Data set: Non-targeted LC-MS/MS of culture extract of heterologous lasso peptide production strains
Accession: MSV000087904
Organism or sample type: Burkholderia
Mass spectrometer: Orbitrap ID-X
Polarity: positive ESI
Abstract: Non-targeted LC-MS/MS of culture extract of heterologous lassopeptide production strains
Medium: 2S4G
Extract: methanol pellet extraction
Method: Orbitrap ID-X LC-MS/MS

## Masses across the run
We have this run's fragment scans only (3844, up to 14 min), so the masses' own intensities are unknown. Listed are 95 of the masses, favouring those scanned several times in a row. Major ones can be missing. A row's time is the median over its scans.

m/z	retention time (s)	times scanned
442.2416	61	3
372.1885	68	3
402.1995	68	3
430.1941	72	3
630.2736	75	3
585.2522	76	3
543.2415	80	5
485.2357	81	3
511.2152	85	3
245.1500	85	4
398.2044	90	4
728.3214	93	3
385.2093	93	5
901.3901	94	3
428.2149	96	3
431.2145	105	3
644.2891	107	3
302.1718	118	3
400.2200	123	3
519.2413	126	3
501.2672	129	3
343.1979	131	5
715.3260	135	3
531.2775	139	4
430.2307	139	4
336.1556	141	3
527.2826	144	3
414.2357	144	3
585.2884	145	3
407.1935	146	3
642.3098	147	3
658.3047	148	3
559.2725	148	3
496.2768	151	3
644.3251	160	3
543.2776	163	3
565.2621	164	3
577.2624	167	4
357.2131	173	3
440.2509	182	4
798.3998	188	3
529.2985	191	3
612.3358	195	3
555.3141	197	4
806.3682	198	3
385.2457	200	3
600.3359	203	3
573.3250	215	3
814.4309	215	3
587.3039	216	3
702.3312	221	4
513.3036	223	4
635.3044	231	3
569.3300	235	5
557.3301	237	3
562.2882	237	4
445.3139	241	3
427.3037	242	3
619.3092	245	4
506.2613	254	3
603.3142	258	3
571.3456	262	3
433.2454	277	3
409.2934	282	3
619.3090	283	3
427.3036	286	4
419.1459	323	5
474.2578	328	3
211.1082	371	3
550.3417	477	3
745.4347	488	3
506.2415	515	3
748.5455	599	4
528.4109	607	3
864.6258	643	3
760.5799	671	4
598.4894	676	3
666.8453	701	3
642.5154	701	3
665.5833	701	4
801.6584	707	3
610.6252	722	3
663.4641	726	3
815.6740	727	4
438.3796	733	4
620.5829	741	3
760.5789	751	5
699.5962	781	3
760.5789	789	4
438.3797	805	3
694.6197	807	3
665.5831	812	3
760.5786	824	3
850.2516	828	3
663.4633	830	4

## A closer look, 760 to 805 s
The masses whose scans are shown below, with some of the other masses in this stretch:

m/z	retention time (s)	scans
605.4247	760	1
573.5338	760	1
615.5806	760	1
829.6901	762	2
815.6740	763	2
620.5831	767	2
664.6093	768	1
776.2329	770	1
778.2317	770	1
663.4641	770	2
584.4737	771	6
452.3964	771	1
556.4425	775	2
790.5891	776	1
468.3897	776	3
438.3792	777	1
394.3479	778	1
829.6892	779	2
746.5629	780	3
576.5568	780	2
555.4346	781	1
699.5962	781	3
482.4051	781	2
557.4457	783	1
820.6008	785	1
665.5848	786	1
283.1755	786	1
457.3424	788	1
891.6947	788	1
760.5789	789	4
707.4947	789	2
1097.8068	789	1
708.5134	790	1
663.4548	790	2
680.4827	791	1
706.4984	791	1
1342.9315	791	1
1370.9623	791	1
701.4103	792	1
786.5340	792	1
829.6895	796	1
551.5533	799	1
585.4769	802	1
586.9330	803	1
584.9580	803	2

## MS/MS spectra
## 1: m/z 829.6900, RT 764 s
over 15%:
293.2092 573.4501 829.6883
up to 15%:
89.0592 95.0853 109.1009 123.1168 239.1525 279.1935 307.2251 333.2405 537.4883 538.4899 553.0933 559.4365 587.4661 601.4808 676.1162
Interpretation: Tentative composition C50H94NaO7+.
Annotated peaks: 95.0853 C7H11+ | 109.1009 C8H13+ | 123.1168 C9H15+ | 279.1935 C15H28NaO3+ | 293.2092 C16H30NaO3+ | 307.2251 C17H32NaO3+ | 333.2405 C19H34NaO3+ | 537.4883 C34H65O4+ | 573.4501 C34H62NaO5+ | 587.4661 C35H64NaO5+ | 601.4808 C36H66NaO5+ | 829.6883 precursor

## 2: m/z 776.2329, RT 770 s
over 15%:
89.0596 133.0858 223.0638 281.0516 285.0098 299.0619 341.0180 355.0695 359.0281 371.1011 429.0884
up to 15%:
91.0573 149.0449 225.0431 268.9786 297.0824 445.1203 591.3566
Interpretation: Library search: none. No confident formula. Fragments with one fitting formula: 133.0858 C6H13O3+, 89.0596 C4H9O2+. Possible markers: 133.0858 (polyethylene glycol unit), 89.0596 (polyethylene glycol unit).

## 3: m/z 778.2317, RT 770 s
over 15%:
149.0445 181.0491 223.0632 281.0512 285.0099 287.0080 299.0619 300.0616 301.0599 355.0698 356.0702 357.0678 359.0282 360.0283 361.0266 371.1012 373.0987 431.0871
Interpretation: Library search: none. No confident formula. Fragments with one fitting formula: 149.0445 C5H9O5+.

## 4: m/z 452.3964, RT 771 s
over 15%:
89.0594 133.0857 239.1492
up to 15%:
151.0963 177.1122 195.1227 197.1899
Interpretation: Likely CCCCCCCCCCCCCCOCCOCCOCCOCCOCCO or a close isomer (C24H50O6, [M+NH4]+). Class: Organooxygen compounds.
Annotated peaks: 151.0963 C6H15O4+ | 195.1227 C8H19O5+ | 239.1492 C10H23O6+

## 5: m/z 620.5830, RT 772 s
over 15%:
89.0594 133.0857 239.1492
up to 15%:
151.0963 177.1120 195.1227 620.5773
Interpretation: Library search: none. No confident formula. Fragments with one fitting formula: 133.0857 C6H13O3+, 89.0594 C4H9O2+. Possible markers: 133.0857 (polyethylene glycol unit), 89.0594 (polyethylene glycol unit).

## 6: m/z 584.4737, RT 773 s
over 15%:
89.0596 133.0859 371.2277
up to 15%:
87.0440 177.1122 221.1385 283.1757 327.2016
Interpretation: [M+NH4]+ of C30H62O9; a weak lead is CCCCCCCCCCCCCCOCCOCCOCCOCCOCCOCCOCCOCCO or something close to it. Class: Organooxygen compounds.
Annotated peaks: 87.0440 C4H7O2+ | 89.0596 C4H9O2+ | 133.0859 C6H13O3+ | 177.1122 C8H17O4+ | 371.2277 C16H35O9+

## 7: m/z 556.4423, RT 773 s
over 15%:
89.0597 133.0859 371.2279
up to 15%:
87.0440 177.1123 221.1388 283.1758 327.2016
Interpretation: Likely Octaethylene glycol monododecyl ether, CCCCCCCCCCCCOCCOCCOCCOCCOCCOCCOCCOCCO or a close isomer (C28H58O9, [M+NH4]+). Class: Organooxygen compounds.
Annotated peaks: 87.0440 C4H7O2+ | 89.0597 C4H9O2+ | 133.0859 C6H13O3+ | 177.1123 C8H17O4+ | 283.1758 C12H27O7+ | 327.2016 C14H31O8+ | 371.2279 C16H35O9+

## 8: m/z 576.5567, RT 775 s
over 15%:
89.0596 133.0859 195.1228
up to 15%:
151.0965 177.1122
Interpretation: C34H74NO5+; most likely C34H70O5 as [M+NH4]+. No structure assigned.
Annotated peaks: 151.0965 C6H15O4+ | 195.1228 C8H19O5+
Possible structures for C34H70O5 [M+NH4]+ (probability): CCCCCCCCCCCCCCCCCCCCCCCCCCOCCOCCOCCOCCO (in silico): 17% | CCCCCCCCCCCCCOCCOCCOCCOCCOCCCCCCCCCCCCC: 7% | something else: 76%

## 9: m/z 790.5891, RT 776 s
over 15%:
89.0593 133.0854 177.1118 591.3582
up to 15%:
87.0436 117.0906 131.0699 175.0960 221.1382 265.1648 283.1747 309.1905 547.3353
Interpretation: C39H84NO14+; most likely C39H80O14 as [M+NH4]+. No structure assigned. Class: Organooxygen compounds.
Annotated peaks: 87.0436 C4H7O2+ | 89.0593 C4H9O2+ | 131.0699 C6H11O3+ | 133.0854 C6H13O3+ | 177.1118 C8H17O4+ | 221.1382 C10H21O5+ | 591.3582 C26H55O14+

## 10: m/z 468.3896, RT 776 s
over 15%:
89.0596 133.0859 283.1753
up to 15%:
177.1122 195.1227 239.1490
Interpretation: C24H54NO7+; most likely C24H50O7 as [M+NH4]+. No structure assigned. Class: Organooxygen compounds.
Annotated peaks: 195.1227 C8H19O5+ | 239.1490 C10H23O6+ | 283.1753 C12H27O7+
Possible structures for C24H50O7 [M+NH4]+ (probability): Hexaethylene glycol monododecyl ether, CCCCCCCCCCCCOCCOCCOCCOCCOCCOCCO: 38% | CCCCCCCCCCC(C)OCCOCCOCCOCCOCCOCCO (in silico): 5% | something else: 57%

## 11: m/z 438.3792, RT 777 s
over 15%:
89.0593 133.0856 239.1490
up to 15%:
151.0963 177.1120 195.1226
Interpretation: C23H52NO6+; most likely C23H48O6 as [M+NH4]+. No structure assigned. Class: Organooxygen compounds.
Annotated peaks: 151.0963 C6H15O4+ | 195.1226 C8H19O5+ | 239.1490 C10H23O6+
Possible structures for C23H48O6 [M+NH4]+ (probability): 2-[2-[2-[2-(2-tridecoxyethoxy)ethoxy]ethoxy]ethoxy]ethanol, CCCCCCCCCCCCCOCCOCCOCCOCCOCCO: 20% | CCCCCCCCCCCC(C)OCCOCCOCCOCCOCCO (in silico): 11% | something else: 69%

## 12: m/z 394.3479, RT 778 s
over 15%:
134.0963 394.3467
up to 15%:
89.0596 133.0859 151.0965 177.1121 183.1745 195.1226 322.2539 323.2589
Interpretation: Tentative composition C28H44N+. The call may need more than this one scan.

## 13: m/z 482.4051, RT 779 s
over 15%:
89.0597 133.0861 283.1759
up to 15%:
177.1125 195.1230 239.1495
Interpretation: C25H56NO7+; most likely C25H52O7 as [M+NH4]+. No structure assigned. Class: Organooxygen compounds.
Annotated peaks: 195.1230 C8H19O5+ | 239.1495 C10H23O6+ | 283.1759 C12H27O7+
Possible structures for C25H52O7 [M+NH4]+ (probability): CCCCCCCCCCCCCOCCOCCOCCOCCOCCOCCO: 27% | CCCCCCCCCCCC(C)OCCOCCOCCOCCOCCOCCO (in silico): 8% | something else: 65%

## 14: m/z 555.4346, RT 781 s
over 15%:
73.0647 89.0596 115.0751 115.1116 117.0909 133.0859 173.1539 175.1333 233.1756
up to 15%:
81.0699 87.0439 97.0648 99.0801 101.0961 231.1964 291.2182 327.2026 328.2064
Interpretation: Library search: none. No confident formula. Fragments with one fitting formula: 173.1539 C10H21O2+, 133.0859 C6H13O3+, 117.0909 C6H13O2+, 115.1116 C7H15O+, 115.0751 C6H11O2+, 101.0961 C6H13O+, 97.0648 C6H9O+, 89.0596 C4H9O2+, 87.0439 C4H7O2+, 81.0699 C6H9+, 73.0647 C4H9O+. Possible markers: 133.0859 (polyethylene glycol unit), 89.0596 (polyethylene glycol unit).

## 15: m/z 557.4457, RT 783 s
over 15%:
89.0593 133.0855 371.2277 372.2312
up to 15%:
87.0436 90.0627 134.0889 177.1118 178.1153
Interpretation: [M+NH4]+ of C28H58O9; a weak lead is Octaethylene glycol monododecyl ether, CCCCCCCCCCCCOCCOCCOCCOCCOCCOCCOCCOCCO or something close to it. Class: Organooxygen compounds. What was isolated is the M+1 isotope of that ion.

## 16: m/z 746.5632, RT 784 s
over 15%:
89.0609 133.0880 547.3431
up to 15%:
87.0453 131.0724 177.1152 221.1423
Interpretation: Tentative composition C37H80NO13+.

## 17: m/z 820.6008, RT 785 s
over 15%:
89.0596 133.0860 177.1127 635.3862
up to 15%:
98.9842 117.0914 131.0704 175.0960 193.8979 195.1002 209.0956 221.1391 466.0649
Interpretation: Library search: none. No confident formula. Fragments with one fitting formula: 133.0860 C6H13O3+, 131.0704 C6H11O3+, 117.0914 C6H13O2+, 89.0596 C4H9O2+. Possible markers: 133.0860 (polyethylene glycol unit), 89.0596 (polyethylene glycol unit).

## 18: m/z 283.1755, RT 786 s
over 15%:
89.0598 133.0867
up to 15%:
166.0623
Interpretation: The ion is C12H27O7+. May be an in-source fragment.
Annotated peaks: 89.0598 C4H9O2+ | 133.0867 C6H13O3+

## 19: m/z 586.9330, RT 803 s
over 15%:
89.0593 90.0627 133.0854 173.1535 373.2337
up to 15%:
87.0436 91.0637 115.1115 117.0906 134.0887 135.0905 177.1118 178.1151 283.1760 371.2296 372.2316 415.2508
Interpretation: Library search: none. No confident formula. Fragments with one fitting formula: 173.1535 C10H21O2+, 115.1115 C7H15O+, 89.0593 C4H9O2+, 87.0436 C4H7O2+. Possible markers: 89.0593 (polyethylene glycol unit).

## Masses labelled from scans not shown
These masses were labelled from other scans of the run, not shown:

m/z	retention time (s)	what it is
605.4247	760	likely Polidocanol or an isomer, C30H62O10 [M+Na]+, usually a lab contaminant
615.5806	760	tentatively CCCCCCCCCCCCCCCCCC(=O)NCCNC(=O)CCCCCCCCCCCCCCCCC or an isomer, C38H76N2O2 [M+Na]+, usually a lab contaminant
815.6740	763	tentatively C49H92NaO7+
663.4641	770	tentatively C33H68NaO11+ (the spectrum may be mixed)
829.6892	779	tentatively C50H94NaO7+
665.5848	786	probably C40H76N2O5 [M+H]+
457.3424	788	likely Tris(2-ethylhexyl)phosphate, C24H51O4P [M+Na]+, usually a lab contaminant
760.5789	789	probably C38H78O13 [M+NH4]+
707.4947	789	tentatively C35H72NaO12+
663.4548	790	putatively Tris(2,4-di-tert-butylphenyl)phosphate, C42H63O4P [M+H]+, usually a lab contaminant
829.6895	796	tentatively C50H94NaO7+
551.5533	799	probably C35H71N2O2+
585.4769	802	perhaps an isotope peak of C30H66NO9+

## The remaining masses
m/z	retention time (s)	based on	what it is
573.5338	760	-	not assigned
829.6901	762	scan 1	tentatively C50H94NaO7+
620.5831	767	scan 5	not assigned
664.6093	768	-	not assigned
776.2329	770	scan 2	not assigned
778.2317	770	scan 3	not assigned
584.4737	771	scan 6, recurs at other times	tentatively CCCCCCCCCCCCCCOCCOCCOCCOCCOCCOCCOCCOCCO or an isomer, C30H62O9 [M+NH4]+, usually a lab contaminant (perhaps background, or a peak's tail)
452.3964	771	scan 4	likely CCCCCCCCCCCCCCOCCOCCOCCOCCOCCO or an isomer, C24H50O6 [M+NH4]+, usually a lab contaminant
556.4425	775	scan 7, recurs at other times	likely Octaethylene glycol monododecyl ether or an isomer, C28H58O9 [M+NH4]+, usually a lab contaminant (perhaps background, or a peak's tail)
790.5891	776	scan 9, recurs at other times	probably C39H80O14 [M+NH4]+ (perhaps background, or a peak's tail)
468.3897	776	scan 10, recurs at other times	probably C24H50O7 [M+NH4]+ (perhaps background, or a peak's tail)
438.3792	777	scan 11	probably C23H48O6 [M+NH4]+
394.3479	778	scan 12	tentatively C28H44N+
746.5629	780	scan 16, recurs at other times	tentatively C37H80NO13+ (perhaps background, or a peak's tail)
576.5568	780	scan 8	probably C34H70O5 [M+NH4]+
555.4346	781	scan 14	not assigned
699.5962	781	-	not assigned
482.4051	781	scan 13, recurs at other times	probably C25H52O7 [M+NH4]+ (perhaps background, or a peak's tail)
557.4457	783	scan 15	perhaps an isotope peak of C28H62NO9+
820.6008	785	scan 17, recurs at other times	not assigned (perhaps background, or a peak's tail)
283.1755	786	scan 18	C12H27O7+
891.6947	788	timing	probably [2M+Na]+ of the molecule that gives 457.3424 (likely Tris(2-ethylhexyl)phosphate), usually a lab contaminant
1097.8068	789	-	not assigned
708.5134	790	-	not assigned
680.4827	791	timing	probably [M+NH4]+ of the molecule that gives 663.4548 (putatively Tris(2,4-di-tert-butylphenyl)phosphate), usually a lab contaminant
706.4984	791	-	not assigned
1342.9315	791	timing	probably [2M+NH4]+ of the molecule that gives 663.4548 (putatively Tris(2,4-di-tert-butylphenyl)phosphate), usually a lab contaminant
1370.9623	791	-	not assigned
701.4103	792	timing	probably [M+K]+ of the molecule that gives 663.4548 (putatively Tris(2,4-di-tert-butylphenyl)phosphate), usually a lab contaminant
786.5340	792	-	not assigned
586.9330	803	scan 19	not assigned
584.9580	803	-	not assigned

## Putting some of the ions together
- At 788 s, 2 masses probably come from one molecule, likely Tris(2-ethylhexyl)phosphate (C24H51O4P), usually a lab contaminant: 457.3424 [M+Na]+ and 891.6947 [2M+Na]+.
- At 790 s, 4 masses probably come from one molecule, putatively Tris(2,4-di-tert-butylphenyl)phosphate (C42H63O4P), usually a lab contaminant: 663.4548 [M+H]+, 680.4827 [M+NH4]+, 701.4103 [M+K]+ and 1342.9315 [2M+NH4]+.